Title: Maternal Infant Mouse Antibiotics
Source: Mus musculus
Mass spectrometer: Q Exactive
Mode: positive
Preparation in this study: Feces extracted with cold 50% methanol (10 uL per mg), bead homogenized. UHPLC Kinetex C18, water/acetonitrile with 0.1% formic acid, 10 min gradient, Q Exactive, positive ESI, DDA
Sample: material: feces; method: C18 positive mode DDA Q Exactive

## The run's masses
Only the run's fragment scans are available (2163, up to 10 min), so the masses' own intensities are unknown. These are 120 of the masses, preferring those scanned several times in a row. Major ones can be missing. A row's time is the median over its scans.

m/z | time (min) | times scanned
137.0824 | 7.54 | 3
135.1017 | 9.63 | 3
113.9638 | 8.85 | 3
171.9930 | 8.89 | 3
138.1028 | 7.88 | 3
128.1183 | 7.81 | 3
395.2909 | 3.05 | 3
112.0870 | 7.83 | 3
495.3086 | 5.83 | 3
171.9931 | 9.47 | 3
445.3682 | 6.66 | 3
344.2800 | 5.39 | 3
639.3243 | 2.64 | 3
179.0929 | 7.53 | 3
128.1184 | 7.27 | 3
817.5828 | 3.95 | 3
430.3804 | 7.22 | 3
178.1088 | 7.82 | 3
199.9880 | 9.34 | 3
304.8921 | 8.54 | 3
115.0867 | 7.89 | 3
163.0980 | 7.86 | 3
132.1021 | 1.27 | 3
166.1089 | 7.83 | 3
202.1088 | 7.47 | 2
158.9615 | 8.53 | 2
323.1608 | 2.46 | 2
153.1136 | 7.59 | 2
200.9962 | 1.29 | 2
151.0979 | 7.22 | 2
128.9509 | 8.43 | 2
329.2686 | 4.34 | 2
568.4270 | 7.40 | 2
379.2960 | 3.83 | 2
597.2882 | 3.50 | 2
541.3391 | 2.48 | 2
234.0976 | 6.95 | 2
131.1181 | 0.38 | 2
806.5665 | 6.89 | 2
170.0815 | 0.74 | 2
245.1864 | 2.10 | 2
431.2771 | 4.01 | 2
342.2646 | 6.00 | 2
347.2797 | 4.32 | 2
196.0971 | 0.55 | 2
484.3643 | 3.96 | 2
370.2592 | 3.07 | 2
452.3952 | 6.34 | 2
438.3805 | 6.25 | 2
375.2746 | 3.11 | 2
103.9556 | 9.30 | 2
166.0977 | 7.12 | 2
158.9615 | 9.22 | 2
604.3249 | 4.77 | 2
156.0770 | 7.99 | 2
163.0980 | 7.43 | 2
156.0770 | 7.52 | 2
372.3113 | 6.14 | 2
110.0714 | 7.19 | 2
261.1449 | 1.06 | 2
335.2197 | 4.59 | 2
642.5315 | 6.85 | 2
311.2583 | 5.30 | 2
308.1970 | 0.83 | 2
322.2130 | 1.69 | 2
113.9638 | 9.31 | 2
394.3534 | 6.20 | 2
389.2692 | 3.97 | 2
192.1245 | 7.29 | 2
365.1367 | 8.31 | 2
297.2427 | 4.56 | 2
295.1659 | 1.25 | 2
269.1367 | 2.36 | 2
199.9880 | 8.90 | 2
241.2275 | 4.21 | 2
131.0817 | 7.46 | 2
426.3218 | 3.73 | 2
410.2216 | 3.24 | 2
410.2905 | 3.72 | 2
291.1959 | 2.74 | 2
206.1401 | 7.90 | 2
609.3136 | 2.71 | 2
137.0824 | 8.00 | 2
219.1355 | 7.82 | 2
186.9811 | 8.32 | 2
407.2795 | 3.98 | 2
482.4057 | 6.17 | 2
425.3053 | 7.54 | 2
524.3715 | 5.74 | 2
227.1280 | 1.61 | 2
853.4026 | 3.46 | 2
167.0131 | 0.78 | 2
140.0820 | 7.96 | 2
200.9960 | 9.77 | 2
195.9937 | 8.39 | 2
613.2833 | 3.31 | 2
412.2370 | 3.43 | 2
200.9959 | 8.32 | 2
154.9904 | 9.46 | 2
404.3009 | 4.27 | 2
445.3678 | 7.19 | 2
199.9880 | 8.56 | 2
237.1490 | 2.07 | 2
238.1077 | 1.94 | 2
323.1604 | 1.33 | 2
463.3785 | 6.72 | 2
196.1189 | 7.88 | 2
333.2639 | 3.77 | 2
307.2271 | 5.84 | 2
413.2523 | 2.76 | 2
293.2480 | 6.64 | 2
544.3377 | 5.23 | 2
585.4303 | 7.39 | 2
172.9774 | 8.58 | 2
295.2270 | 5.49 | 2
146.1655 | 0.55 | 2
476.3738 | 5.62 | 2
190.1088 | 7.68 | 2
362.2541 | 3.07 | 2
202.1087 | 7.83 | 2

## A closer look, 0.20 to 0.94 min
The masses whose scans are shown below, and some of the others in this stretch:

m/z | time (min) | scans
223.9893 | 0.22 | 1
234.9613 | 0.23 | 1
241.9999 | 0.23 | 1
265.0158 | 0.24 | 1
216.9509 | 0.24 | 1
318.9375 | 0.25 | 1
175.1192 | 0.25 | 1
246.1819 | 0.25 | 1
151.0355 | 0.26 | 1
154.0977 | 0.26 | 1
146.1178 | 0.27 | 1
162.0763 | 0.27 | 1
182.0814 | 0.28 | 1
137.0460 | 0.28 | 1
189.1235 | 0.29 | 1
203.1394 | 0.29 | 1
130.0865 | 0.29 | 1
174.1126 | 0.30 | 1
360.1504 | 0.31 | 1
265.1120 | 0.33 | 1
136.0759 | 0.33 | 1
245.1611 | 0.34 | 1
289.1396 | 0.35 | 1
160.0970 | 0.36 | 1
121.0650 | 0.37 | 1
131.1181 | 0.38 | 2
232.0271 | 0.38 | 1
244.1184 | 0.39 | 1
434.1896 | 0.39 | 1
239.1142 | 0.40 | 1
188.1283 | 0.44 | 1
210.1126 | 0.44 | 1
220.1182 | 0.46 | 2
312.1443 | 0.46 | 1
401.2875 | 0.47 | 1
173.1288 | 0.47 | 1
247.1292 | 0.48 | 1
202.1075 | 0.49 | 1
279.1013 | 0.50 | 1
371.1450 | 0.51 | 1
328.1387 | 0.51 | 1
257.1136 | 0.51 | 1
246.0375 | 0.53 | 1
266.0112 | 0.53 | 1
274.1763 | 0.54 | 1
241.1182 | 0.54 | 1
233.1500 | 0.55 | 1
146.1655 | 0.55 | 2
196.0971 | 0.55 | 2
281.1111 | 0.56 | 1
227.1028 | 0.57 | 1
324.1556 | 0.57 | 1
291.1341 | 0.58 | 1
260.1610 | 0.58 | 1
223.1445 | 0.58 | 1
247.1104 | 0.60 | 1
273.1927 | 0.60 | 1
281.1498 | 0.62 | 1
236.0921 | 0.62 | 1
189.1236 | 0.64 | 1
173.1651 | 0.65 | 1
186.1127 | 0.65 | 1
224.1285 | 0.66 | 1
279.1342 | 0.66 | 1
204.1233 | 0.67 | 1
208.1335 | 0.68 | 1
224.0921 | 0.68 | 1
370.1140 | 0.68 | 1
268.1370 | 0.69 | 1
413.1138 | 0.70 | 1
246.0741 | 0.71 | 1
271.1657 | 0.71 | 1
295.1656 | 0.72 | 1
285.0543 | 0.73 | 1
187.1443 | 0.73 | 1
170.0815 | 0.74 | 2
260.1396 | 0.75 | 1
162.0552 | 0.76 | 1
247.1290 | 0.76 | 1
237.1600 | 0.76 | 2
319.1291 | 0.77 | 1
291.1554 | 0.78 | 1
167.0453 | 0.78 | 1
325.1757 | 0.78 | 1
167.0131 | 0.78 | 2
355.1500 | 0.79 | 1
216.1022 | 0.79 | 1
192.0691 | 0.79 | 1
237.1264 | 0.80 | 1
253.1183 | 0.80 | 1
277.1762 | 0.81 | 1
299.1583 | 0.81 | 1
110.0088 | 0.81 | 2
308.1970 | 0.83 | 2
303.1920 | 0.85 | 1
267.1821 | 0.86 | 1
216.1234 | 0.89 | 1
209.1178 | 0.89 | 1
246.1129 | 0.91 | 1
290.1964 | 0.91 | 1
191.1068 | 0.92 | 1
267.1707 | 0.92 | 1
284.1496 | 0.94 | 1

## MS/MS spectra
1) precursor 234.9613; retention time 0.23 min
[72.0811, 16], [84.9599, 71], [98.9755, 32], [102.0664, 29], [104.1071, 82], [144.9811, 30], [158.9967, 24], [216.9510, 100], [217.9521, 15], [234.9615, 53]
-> Reads as inorganic or metal-containing ion. This scan alone may not settle the call.

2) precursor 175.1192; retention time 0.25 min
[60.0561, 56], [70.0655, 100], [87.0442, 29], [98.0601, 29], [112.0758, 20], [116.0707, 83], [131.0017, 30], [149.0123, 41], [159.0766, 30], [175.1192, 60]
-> Assigned product ions: 116.0707 C5H10NO2+, 98.0601 C5H8NO+, 87.0442 C4H7O2+, 70.0655 C4H8N+. The ion is C6H15N4O2+.

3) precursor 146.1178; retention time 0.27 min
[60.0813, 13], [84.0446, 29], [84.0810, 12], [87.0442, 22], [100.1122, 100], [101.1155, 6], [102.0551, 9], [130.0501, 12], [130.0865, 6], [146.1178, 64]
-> Assigned ions: 100.1122 C6H14N+, 84.0810 C5H10N+, 84.0446 C4H6NO+. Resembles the [M+H]+ spectrum of a known compound (CC(O)CNC(C)C(=O)O, m/z 148.0968); the precursor differs by +CH2 -O. That gives C7H15NO2 ([M+H]+). Treat the relationship as a lead only.

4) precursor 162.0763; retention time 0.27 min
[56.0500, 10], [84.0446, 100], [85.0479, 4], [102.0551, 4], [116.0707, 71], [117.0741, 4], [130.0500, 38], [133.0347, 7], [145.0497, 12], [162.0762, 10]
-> Neutral losses: CH2O2 (formic acid (or H2O + CO)) to 116.0707. Neutral formula C6H11NO4 ([M+H]+); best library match Glutamic acid gamma methyl ester, SMILES COC(=O)CCC(N)C(=O)O.

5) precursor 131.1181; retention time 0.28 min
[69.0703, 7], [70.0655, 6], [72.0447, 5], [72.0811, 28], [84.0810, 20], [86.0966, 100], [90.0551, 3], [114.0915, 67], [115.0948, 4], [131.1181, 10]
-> Fragments: 114.0915 C6H12NO+, 86.0966 C5H12N+, 72.0811 C4H10N+. The ion is C6H15N2O+.
Candidates for C6H14N2O [M+H]+, with the chance of each: N-acetylputrescine, CC(=O)NCCCCN: 0.18; N-(5-aminopentyl)formamide, NCCCCCNC=O: 0.04; not listed: 0.78

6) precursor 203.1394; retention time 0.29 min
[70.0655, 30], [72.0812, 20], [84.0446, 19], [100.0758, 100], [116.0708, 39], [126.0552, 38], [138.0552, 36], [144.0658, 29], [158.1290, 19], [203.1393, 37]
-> Peaks explained: 126.0552 C6H8NO2+, 116.0708 C5H10NO2+, 100.0758 C5H10NO+, 70.0655 C4H8N+. The ion is C9H19N2O3+.

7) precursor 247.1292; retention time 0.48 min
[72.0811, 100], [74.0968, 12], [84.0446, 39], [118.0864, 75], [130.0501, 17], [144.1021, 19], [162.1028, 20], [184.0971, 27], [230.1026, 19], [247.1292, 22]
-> Fragments: 184.0971 C9H14NO3+, 118.0864 C5H12NO2+, 84.0446 C4H6NO+, 72.0811 C4H10N+. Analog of gamma-Glutamylleucine (CC(C)CC(N=C(O)CCC(N)C(=O)O)C(=O)O); mass difference -14.0157, -CH2. So [M+H]+ of C10H18N2O5. The link is tentative.

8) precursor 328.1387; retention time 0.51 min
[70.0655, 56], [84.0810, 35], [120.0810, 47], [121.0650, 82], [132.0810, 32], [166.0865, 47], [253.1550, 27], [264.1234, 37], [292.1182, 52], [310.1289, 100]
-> Assigned product ions: 310.1289 C15H20NO6+, 121.0650 C8H9O+, 70.0655 C4H8N+. Ion C15H22NO7+, likely [M+H]+ of C15H21NO7; structure open.

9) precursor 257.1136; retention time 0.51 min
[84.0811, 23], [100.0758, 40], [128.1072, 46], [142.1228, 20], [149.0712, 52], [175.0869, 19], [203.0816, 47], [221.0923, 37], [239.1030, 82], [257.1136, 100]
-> Fragment formulas: 239.1030 C11H15N2O4+, 203.0816 C11H11N2O2+, 149.0712 C8H9N2O+, 128.1072 C7H14NO+. Ion C11H17N2O5+, likely [M+H]+ of C11H16N2O5; structure open.

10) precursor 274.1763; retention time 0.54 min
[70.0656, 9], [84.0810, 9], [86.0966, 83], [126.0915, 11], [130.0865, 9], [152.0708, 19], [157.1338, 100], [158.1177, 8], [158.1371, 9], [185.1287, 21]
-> Assigned ions: 157.1338 C8H17N2O+, 86.0966 C5H12N+. Ion C12H24N3O4+, likely [M+H]+ of C12H23N3O4; structure open.
Candidates for C12H23N3O4 [M+H]+, with the chance of each: Ala-Leu-Ala, CC(C)CC(NC(=O)C(C)N)C(=O)NC(C)C(=O)O: 0.17; Ala-Ile-Ala, CCC(C)C(NC(=O)C(C)N)C(=O)NC(C)C(=O)O: 0.10; Ala-Ala-Ile, CCC(C)C(NC(=O)C(C)NC(=O)C(C)N)C(=O)O: 0.07; Leu-Ala-Ala, CC(C)CC(N)C(=O)NC(C)C(=O)NC(C)C(=O)O: 0.04; not listed: 0.62

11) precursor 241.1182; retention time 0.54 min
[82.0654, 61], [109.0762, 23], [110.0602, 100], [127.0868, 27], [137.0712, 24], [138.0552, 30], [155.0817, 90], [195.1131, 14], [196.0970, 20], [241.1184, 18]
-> Assigned product ions: 155.0817 C7H11N2O2+, 138.0552 C7H8NO2+, 137.0712 C7H9N2O+, 127.0868 C6H11N2O+, 110.0602 C6H8NO+, 82.0654 C5H8N+. The ion is C11H17N2O4+.
Candidates for C11H16N2O4 [M+H]+, with the chance of each: CC(O)CC(=O)NC1=CC(=O)C2(O)CCCN12 (in silico): 0.07; CC(O)C1C(=O)N2C(C(=O)O)=C(CCN)CC12: 0.03; not listed: 0.90

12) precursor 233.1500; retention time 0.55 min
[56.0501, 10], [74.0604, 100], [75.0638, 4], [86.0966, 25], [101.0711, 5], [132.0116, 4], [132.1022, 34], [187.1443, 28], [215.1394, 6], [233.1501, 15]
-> Fragments: 215.1394 C10H19N2O3+, 187.1443 C9H19N2O2+, 132.1022 C6H14NO2+, 86.0966 C5H12N+, 74.0604 C3H8NO+, 56.0501 C3H6N+. The ion is C10H21N2O4+.

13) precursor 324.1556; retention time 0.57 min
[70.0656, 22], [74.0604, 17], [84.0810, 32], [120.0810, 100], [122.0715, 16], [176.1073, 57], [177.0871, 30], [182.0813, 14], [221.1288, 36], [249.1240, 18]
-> Ion C15H22N3O5+, likely [M+H]+ of C15H21N3O5; structure open.
Candidates for C15H21N3O5 [M+H]+, with the chance of each: Phe-Thr-Gly, CC(O)C(NC(=O)C(N)Cc1ccccc1)C(=O)NCC(=O)O: 0.53; not listed: 0.47

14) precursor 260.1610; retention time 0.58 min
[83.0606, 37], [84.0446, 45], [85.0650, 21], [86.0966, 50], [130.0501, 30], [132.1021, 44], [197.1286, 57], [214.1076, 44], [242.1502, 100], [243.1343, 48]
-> Fragment formulas: 243.1343 C11H19N2O4+, 242.1502 C11H20N3O3+, 197.1286 C10H17N2O2+, 86.0966 C5H12N+. Ion C11H22N3O4+, likely [M+H]+ of C11H21N3O4; structure open. Class: Carboxylic acids and derivatives.
Candidates for C11H21N3O4 [M+H]+, with the chance of each: Gln-Ile, CCC(C)C(NC(=O)C(N)CCC(N)=O)C(=O)O: 0.10; Gln-Leu, CC(C)CC(NC(=O)C(N)CCC(N)=O)C(=O)O: 0.06; not listed: 0.84

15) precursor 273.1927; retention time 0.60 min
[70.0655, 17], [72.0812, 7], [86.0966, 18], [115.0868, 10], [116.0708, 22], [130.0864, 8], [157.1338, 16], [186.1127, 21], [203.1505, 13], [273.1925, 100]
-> Assigned product ions: 186.1127 C9H16NO3+, 116.0708 C5H10NO2+, 86.0966 C5H12N+, 70.0655 C4H8N+. Ion C12H25N4O3+, likely [M+H]+ of C12H24N4O3; structure open. Class: Carboxylic acids and derivatives.
Candidates for C12H24N4O3 [M+H]+, with the chance of each: CCCC(=O)NC(CCCNC(=N)N(C)C)C(=O)O (in silico): 0.06; CCCC(=O)NC(CCCNC(=NC)NC)C(=O)O: 0.05; not listed: 0.89

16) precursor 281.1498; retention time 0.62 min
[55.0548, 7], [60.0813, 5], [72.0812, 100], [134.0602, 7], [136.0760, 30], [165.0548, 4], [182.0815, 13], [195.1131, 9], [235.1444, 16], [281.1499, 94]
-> C14H20N2O4, [M+H]+: Val-Tyr or an isomer (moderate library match). CC(C)C(N)C(=O)NC(Cc1ccc(O)cc1)C(=O)O

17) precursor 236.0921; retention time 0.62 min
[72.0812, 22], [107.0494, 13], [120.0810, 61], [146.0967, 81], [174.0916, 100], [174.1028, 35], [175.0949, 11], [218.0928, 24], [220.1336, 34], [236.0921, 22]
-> Fragment formulas: 174.0916 C11H12NO+, 146.0967 C10H12N+, 120.0810 C8H10N+, 107.0494 C7H7O+, 72.0812 C4H10N+. Ion C12H14NO4+, likely [M+H]+ of C12H13NO4; structure open. Class: Carboxylic acids and derivatives.
Candidates for C12H13NO4 [M+H]+, with the chance of each: 2-(2-oxopropanoylamino)-3-phenylpropanoic acid, CC(=O)C(=O)NC(Cc1ccccc1)C(=O)O: 0.14; 2-(ethenoxycarbonylamino)-3-phenylpropanoic acid, C=COC(=O)NC(Cc1ccccc1)C(=O)O: 0.05; not listed: 0.81

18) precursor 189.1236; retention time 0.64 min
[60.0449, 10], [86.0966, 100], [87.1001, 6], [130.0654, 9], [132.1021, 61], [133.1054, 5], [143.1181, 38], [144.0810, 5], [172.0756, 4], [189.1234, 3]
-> Assigned ions: 143.1181 C7H15N2O+, 132.1021 C6H14NO2+, 86.0966 C5H12N+, 60.0449 C2H6NO+. Ion C8H17N2O3+, likely [M+H]+ of C8H16N2O3; structure open.
Candidates for C8H16N2O3 [M+H]+, with the chance of each: Gly-Ile, CCC(C)C(NC(=O)CN)C(=O)O: 0.15; Gly-Leu, CC(C)CC(NC(=O)CN)C(=O)O: 0.12; not listed: 0.73

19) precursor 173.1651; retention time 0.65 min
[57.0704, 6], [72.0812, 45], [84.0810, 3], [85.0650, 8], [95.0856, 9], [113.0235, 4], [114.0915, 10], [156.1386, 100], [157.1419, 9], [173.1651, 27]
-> Ion C9H21N2O+, likely [M+H]+ of C9H20N2O; structure open.

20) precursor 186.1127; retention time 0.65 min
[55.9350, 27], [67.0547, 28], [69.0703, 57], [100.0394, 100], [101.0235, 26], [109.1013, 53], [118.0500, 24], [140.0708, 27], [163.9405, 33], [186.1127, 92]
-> Peaks explained: 140.0708 C7H10NO2+, 109.1013 C8H13+, 101.0235 C4H5O3+, 100.0394 C4H6NO2+, 69.0703 C5H9+, 67.0547 C5H7+. The ion is C9H16NO3+.

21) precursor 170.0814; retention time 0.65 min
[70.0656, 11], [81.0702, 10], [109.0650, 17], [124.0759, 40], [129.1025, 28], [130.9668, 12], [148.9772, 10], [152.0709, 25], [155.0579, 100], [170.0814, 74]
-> Assigned ions: 152.0709 C8H10NO2+, 124.0759 C7H10NO+, 109.0650 C7H9O+, 81.0702 C6H9+, 70.0656 C4H8N+. The ion is C8H12NO3+.

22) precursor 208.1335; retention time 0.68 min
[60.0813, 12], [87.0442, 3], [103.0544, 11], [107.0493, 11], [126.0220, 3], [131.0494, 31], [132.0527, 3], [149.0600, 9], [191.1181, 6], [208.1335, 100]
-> Assigned product ions: 131.0494 C9H7O+, 103.0544 C8H7+, 60.0813 C3H10N+. The ion is C12H18NO2+.

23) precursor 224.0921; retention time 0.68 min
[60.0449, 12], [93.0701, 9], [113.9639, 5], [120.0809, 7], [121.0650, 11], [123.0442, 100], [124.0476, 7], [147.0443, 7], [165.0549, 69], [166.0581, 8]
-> Assigned ions: 165.0549 C9H9O3+, 123.0442 C7H7O2+. Ion C11H14NO4+, likely [M+H]+ of C11H13NO4; structure open.
Candidates for C11H13NO4 [M+H]+, with the chance of each: 3-acetamido-3-(4-hydroxyphenyl)propanoic acid, CC(=O)NC(CC(=O)O)c1ccc(O)cc1 (in silico): 0.12; not listed: 0.88

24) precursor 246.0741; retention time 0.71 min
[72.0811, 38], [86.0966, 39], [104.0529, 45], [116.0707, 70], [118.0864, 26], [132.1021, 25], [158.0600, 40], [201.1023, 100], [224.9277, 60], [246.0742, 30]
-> Appears at about the same time as scan 23, and together they fit one molecule, C11H13NO4, as [M+H]+ there and [M+Na]+ here. Going by this scan only: Low-mass fragments fit 132.1021 C6H14NO2+, 118.0864 C5H12NO2+, 116.0707 C5H10NO2+, 86.0966 C5H12N+, 72.0811 C4H10N+. Commonly read as 86.0966 (leucine or isoleucine immonium), though other structures fit.

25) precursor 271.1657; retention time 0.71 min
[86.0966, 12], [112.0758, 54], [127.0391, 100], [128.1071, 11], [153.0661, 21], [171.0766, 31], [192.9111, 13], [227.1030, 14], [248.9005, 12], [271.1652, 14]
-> Fragments: 127.0391 C6H7O3+, 112.0758 C6H10NO+. Ion C13H23N2O4+, likely [M+H]+ of C13H22N2O4; structure open. Class: Carboxylic acids and derivatives.

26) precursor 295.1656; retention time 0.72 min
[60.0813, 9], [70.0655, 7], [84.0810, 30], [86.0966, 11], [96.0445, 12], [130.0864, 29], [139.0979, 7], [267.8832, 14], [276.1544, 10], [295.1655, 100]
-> Peaks explained: 130.0864 C6H12NO2+, 96.0445 C5H6NO+, 84.0810 C5H10N+. Ion C15H23N2O4+, likely [M+H]+ of C15H22N2O4; structure open.

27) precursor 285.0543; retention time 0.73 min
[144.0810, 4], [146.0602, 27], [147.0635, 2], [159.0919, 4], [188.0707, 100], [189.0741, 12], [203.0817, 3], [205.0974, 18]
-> Assigned ions: 188.0707 C11H10NO2+, 146.0602 C9H8NO+. Likely 3-(1H-indol-3-yl)-2-(sulfoamino)propanoic acid, O=C(O)C(Cc1c[nH]c2ccccc12)NS(=O)(=O)O (C11H12N2O5S, [M+H]+).
Candidates for C11H12N2O5S [M+H]+, with the chance of each: 3-(1H-indol-3-yl)-2-(sulfoamino)propanoic acid, O=C(O)C(Cc1c[nH]c2ccccc12)NS(=O)(=O)O: 0.71; not listed: 0.29

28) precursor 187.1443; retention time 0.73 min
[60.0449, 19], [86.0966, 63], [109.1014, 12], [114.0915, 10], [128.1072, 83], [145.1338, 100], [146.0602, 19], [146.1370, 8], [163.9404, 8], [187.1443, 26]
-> Neutral losses: C2H2O (ketene) to 145.1338. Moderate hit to N-(5-acetamidopentyl)acetamide, CC(=O)NCCCCCNC(C)=O; C9H18N2O2 as [M+H]+. The formula is firmer than the structure.

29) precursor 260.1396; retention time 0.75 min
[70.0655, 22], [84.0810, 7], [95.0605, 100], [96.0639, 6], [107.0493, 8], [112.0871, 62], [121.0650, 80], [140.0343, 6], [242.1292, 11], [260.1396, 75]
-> Assigned product ions: 242.1292 C14H16N3O+, 121.0650 C8H9O+, 112.0871 C5H10N3+, 107.0493 C7H7O+, 95.0605 C5H7N2+, 70.0655 C4H8N+. Ion C14H18N3O2+, likely [M+H]+ of C14H17N3O2; structure open.
Candidates for C14H17N3O2 [M+H]+, with the chance of each: O=C(CCc1ccccc1O)NCCc1cnc[nH]1: 0.19; not listed: 0.81

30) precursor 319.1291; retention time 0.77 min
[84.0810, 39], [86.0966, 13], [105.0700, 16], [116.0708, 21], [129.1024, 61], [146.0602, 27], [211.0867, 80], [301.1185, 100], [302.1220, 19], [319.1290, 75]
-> Reads as metal adduct ion.

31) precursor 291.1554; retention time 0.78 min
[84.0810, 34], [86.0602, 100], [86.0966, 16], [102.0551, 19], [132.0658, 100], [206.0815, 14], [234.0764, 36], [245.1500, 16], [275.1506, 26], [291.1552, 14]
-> Assigned ions: 245.1500 C11H21N2O4+, 132.0658 C5H10NO3+, 102.0551 C4H8NO2+, 86.0966 C5H12N+, 86.0602 C4H8NO+, 84.0810 C5H10N+. Ion C12H23N2O6+, likely [M+H]+ of C12H22N2O6; structure open.

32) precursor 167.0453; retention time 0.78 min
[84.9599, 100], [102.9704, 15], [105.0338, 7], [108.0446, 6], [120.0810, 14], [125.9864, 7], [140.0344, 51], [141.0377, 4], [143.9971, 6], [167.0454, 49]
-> Assigned ions: 140.0344 C6H6NO3+, 108.0446 C6H6NO+. Ion C7H7N2O3+, likely [M+H]+ of C7H6N2O3; structure open. Much of the strong signal is not assigned to this ion.

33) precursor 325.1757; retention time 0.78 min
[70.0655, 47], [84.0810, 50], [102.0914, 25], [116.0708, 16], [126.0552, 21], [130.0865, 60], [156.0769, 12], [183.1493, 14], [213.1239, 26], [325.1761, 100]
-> Tentative composition C16H25N2O5+. This ion alone may not settle the call.

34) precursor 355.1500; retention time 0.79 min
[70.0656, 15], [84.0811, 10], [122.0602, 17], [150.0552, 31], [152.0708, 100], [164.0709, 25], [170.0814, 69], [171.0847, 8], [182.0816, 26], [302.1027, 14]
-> Peaks explained: 182.0816 C9H12NO3+, 170.0814 C8H12NO3+, 152.0708 C8H10NO2+, 150.0552 C8H8NO2+. Ion C16H23N2O7+, likely [M+H]+ of C16H22N2O7; structure open.

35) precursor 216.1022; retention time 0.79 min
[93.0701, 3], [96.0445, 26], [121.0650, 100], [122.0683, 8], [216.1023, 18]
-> The ion is C13H14NO2+.

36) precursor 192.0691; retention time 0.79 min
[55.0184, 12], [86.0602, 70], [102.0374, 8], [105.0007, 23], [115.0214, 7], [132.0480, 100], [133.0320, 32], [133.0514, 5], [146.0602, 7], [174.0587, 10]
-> Peaks explained: 174.0587 C7H12NO2S+, 133.0320 C5H9O2S+, 132.0480 C5H10NOS+, 105.0007 C3H5O2S+, 86.0602 C4H8NO+, 55.0184 C3H3O+. The ion is C7H14NO3S+.

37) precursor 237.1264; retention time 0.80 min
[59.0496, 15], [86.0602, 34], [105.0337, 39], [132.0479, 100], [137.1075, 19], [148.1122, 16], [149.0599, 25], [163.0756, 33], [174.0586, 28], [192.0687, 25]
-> Precursor loses C2H7N to 192.0687. Low-mass fragments fit 86.0602 C4H8NO+, 59.0496 C3H7O+.

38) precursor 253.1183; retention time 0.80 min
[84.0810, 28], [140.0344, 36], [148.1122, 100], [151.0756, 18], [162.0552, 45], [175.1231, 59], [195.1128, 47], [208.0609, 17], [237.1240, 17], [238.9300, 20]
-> Tentative composition C12H17N2O4+.

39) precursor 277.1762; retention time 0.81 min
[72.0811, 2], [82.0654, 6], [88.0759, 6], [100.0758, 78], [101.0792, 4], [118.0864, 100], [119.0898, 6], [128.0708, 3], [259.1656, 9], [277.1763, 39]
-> Assigned product ions: 259.1656 C12H23N2O4+, 118.0864 C5H12NO2+, 100.0758 C5H10NO+, 88.0759 C4H10NO+. Ion C12H25N2O5+, likely [M+H]+ of C12H24N2O5; structure open.

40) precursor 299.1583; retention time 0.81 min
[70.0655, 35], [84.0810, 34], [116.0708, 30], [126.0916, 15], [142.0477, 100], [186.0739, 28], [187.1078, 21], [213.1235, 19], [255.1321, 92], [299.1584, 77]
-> Comes out with scan 39, and together they fit one molecule, C12H24N2O5, as [M+H]+ there and [M+Na]+ here. The ion is then C12H24N2NaO5+.

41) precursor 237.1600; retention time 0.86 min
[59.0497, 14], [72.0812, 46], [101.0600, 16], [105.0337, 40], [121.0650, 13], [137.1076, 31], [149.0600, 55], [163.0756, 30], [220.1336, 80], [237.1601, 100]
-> Assigned ions: 220.1336 C13H18NO2+, 163.0756 C10H11O2+, 149.0600 C9H9O2+, 137.1076 C8H13N2+, 105.0337 C7H5O+, 72.0812 C4H10N+. Ion C13H21N2O2+, likely [M+H]+ of C13H20N2O2; structure open.
Candidates for C13H20N2O2 [M+H]+, with the chance of each: N-(4-aminobutyl)-3-(4-hydroxyphenyl)propanimidic acid, NCCCCNC(=O)CCc1ccc(O)cc1: 0.20; N-(4-aminobutyl)-3-(2-hydroxyphenyl)propanamide, NCCCCNC(=O)CCc1ccccc1O: 0.07; not listed: 0.73

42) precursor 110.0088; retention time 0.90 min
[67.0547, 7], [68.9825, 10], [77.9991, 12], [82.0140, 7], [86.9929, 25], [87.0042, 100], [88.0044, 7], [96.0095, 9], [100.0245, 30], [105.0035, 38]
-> Reads as magnesium adduct ion (MgC3H4NO2+).

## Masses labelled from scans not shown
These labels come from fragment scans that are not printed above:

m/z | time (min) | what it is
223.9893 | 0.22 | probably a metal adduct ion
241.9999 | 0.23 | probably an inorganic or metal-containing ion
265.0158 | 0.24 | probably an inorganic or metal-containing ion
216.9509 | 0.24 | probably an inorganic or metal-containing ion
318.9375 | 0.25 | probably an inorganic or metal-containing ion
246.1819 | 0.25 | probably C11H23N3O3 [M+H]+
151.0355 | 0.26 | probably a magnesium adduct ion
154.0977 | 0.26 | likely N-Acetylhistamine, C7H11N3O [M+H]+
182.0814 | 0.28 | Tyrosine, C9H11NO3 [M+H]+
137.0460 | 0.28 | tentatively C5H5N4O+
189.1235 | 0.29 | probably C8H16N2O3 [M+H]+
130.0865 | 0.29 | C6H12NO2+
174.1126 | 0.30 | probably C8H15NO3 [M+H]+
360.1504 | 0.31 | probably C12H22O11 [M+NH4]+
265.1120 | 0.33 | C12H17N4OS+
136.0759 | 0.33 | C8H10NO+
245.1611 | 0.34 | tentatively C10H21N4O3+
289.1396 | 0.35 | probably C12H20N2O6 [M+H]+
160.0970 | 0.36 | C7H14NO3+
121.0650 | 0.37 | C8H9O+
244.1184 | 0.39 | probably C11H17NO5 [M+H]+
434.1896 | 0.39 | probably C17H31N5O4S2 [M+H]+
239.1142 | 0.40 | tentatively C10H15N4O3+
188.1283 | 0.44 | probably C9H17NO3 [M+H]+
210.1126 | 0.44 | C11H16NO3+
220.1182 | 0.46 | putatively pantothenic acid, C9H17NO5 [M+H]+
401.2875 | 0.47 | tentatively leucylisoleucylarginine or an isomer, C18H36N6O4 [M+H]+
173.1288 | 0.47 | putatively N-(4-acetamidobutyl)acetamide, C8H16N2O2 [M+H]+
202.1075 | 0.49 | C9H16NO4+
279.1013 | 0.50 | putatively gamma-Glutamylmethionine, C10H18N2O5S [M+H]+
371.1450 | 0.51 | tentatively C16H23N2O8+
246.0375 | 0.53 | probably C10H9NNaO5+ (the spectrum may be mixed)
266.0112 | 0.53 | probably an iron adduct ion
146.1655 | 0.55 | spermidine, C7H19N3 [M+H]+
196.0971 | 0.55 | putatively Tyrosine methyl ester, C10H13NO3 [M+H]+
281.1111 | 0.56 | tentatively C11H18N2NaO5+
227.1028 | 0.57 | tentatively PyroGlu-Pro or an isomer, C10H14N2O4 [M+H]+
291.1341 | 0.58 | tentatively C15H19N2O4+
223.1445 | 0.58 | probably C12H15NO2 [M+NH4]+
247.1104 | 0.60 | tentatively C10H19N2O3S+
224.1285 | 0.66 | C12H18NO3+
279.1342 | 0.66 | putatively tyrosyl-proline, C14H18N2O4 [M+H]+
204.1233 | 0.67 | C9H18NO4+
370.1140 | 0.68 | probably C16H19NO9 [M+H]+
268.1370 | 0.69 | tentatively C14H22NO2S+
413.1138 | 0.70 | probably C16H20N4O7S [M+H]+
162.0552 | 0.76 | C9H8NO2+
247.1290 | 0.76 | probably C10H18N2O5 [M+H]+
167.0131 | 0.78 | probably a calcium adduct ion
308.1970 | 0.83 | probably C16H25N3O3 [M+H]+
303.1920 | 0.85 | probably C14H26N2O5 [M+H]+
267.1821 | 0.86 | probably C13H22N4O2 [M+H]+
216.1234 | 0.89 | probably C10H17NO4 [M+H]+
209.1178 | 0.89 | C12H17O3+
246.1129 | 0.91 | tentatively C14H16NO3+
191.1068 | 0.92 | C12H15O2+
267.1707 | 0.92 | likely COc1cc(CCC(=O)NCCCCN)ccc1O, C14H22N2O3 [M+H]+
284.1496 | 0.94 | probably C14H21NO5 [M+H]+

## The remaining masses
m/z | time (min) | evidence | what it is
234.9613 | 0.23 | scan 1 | probably an inorganic or metal-containing ion
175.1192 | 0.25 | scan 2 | C6H15N4O2+
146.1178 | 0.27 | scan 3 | probably C7H15NO2 [M+H]+
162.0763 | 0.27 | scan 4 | putatively Glutamic acid gamma methyl ester, C6H11NO4 [M+H]+
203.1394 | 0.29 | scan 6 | C9H19N2O3+
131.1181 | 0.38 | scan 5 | C6H15N2O+
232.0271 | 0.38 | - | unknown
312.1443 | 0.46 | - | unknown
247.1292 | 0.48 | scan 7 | probably C10H18N2O5 [M+H]+
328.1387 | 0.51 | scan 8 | probably C15H21NO7 [M+H]+
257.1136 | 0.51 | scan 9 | probably C11H16N2O5 [M+H]+
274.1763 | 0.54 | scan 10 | probably C12H23N3O4 [M+H]+
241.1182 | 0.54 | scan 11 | C11H17N2O4+
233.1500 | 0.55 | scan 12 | C10H21N2O4+
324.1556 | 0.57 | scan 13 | probably C15H21N3O5 [M+H]+
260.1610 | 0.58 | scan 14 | probably C11H21N3O4 [M+H]+
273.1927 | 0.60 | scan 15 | probably C12H24N4O3 [M+H]+
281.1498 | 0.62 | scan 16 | tentatively Val-Tyr or an isomer, C14H20N2O4 [M+H]+
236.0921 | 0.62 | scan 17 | probably C12H13NO4 [M+H]+
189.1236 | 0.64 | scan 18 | probably C8H16N2O3 [M+H]+
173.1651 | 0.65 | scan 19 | probably C9H20N2O [M+H]+
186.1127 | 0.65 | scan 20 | C9H16NO3+
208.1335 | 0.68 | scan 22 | C12H18NO2+
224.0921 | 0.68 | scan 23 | probably C11H13NO4 [M+H]+
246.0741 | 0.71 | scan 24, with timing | probably [M+Na]+ of the molecule that gives 224.0921 (C11H13NO4)
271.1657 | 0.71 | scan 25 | probably C13H22N2O4 [M+H]+
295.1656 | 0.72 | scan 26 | probably C15H22N2O4 [M+H]+
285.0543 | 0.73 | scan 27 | likely 3-(1H-indol-3-yl)-2-(sulfoamino)propanoic acid, C11H12N2O5S [M+H]+
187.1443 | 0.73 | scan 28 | tentatively N-(5-acetamidopentyl)acetamide or an isomer, C9H18N2O2 [M+H]+
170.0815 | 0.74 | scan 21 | C8H12NO3+
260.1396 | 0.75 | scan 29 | probably C14H17N3O2 [M+H]+
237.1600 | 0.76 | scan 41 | probably C13H20N2O2 [M+H]+
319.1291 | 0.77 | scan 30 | probably a metal adduct ion
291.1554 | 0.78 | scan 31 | probably C12H22N2O6 [M+H]+
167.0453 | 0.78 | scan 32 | probably C7H6N2O3 [M+H]+ (the spectrum may be mixed)
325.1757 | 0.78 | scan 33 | tentatively C16H25N2O5+
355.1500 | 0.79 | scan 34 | probably C16H22N2O7 [M+H]+
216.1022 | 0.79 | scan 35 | C13H14NO2+
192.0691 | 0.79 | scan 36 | C7H14NO3S+
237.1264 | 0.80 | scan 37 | unknown
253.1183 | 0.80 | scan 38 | tentatively C12H17N2O4+
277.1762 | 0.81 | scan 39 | probably C12H24N2O5 [M+H]+
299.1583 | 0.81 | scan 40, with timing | probably [M+Na]+ of the molecule that gives 277.1762 (C12H24N2O5)
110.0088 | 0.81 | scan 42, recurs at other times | probably a magnesium adduct ion (perhaps background, or a peak's tail)
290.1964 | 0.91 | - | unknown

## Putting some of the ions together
- At 0.68 min, 2 masses probably come from one molecule, C11H13NO4: 224.0921 [M+H]+ and 246.0741 [M+Na]+.
- At 0.81 min, 2 masses probably come from one molecule, C12H24N2O5: 277.1762 [M+H]+ and 299.1583 [M+Na]+.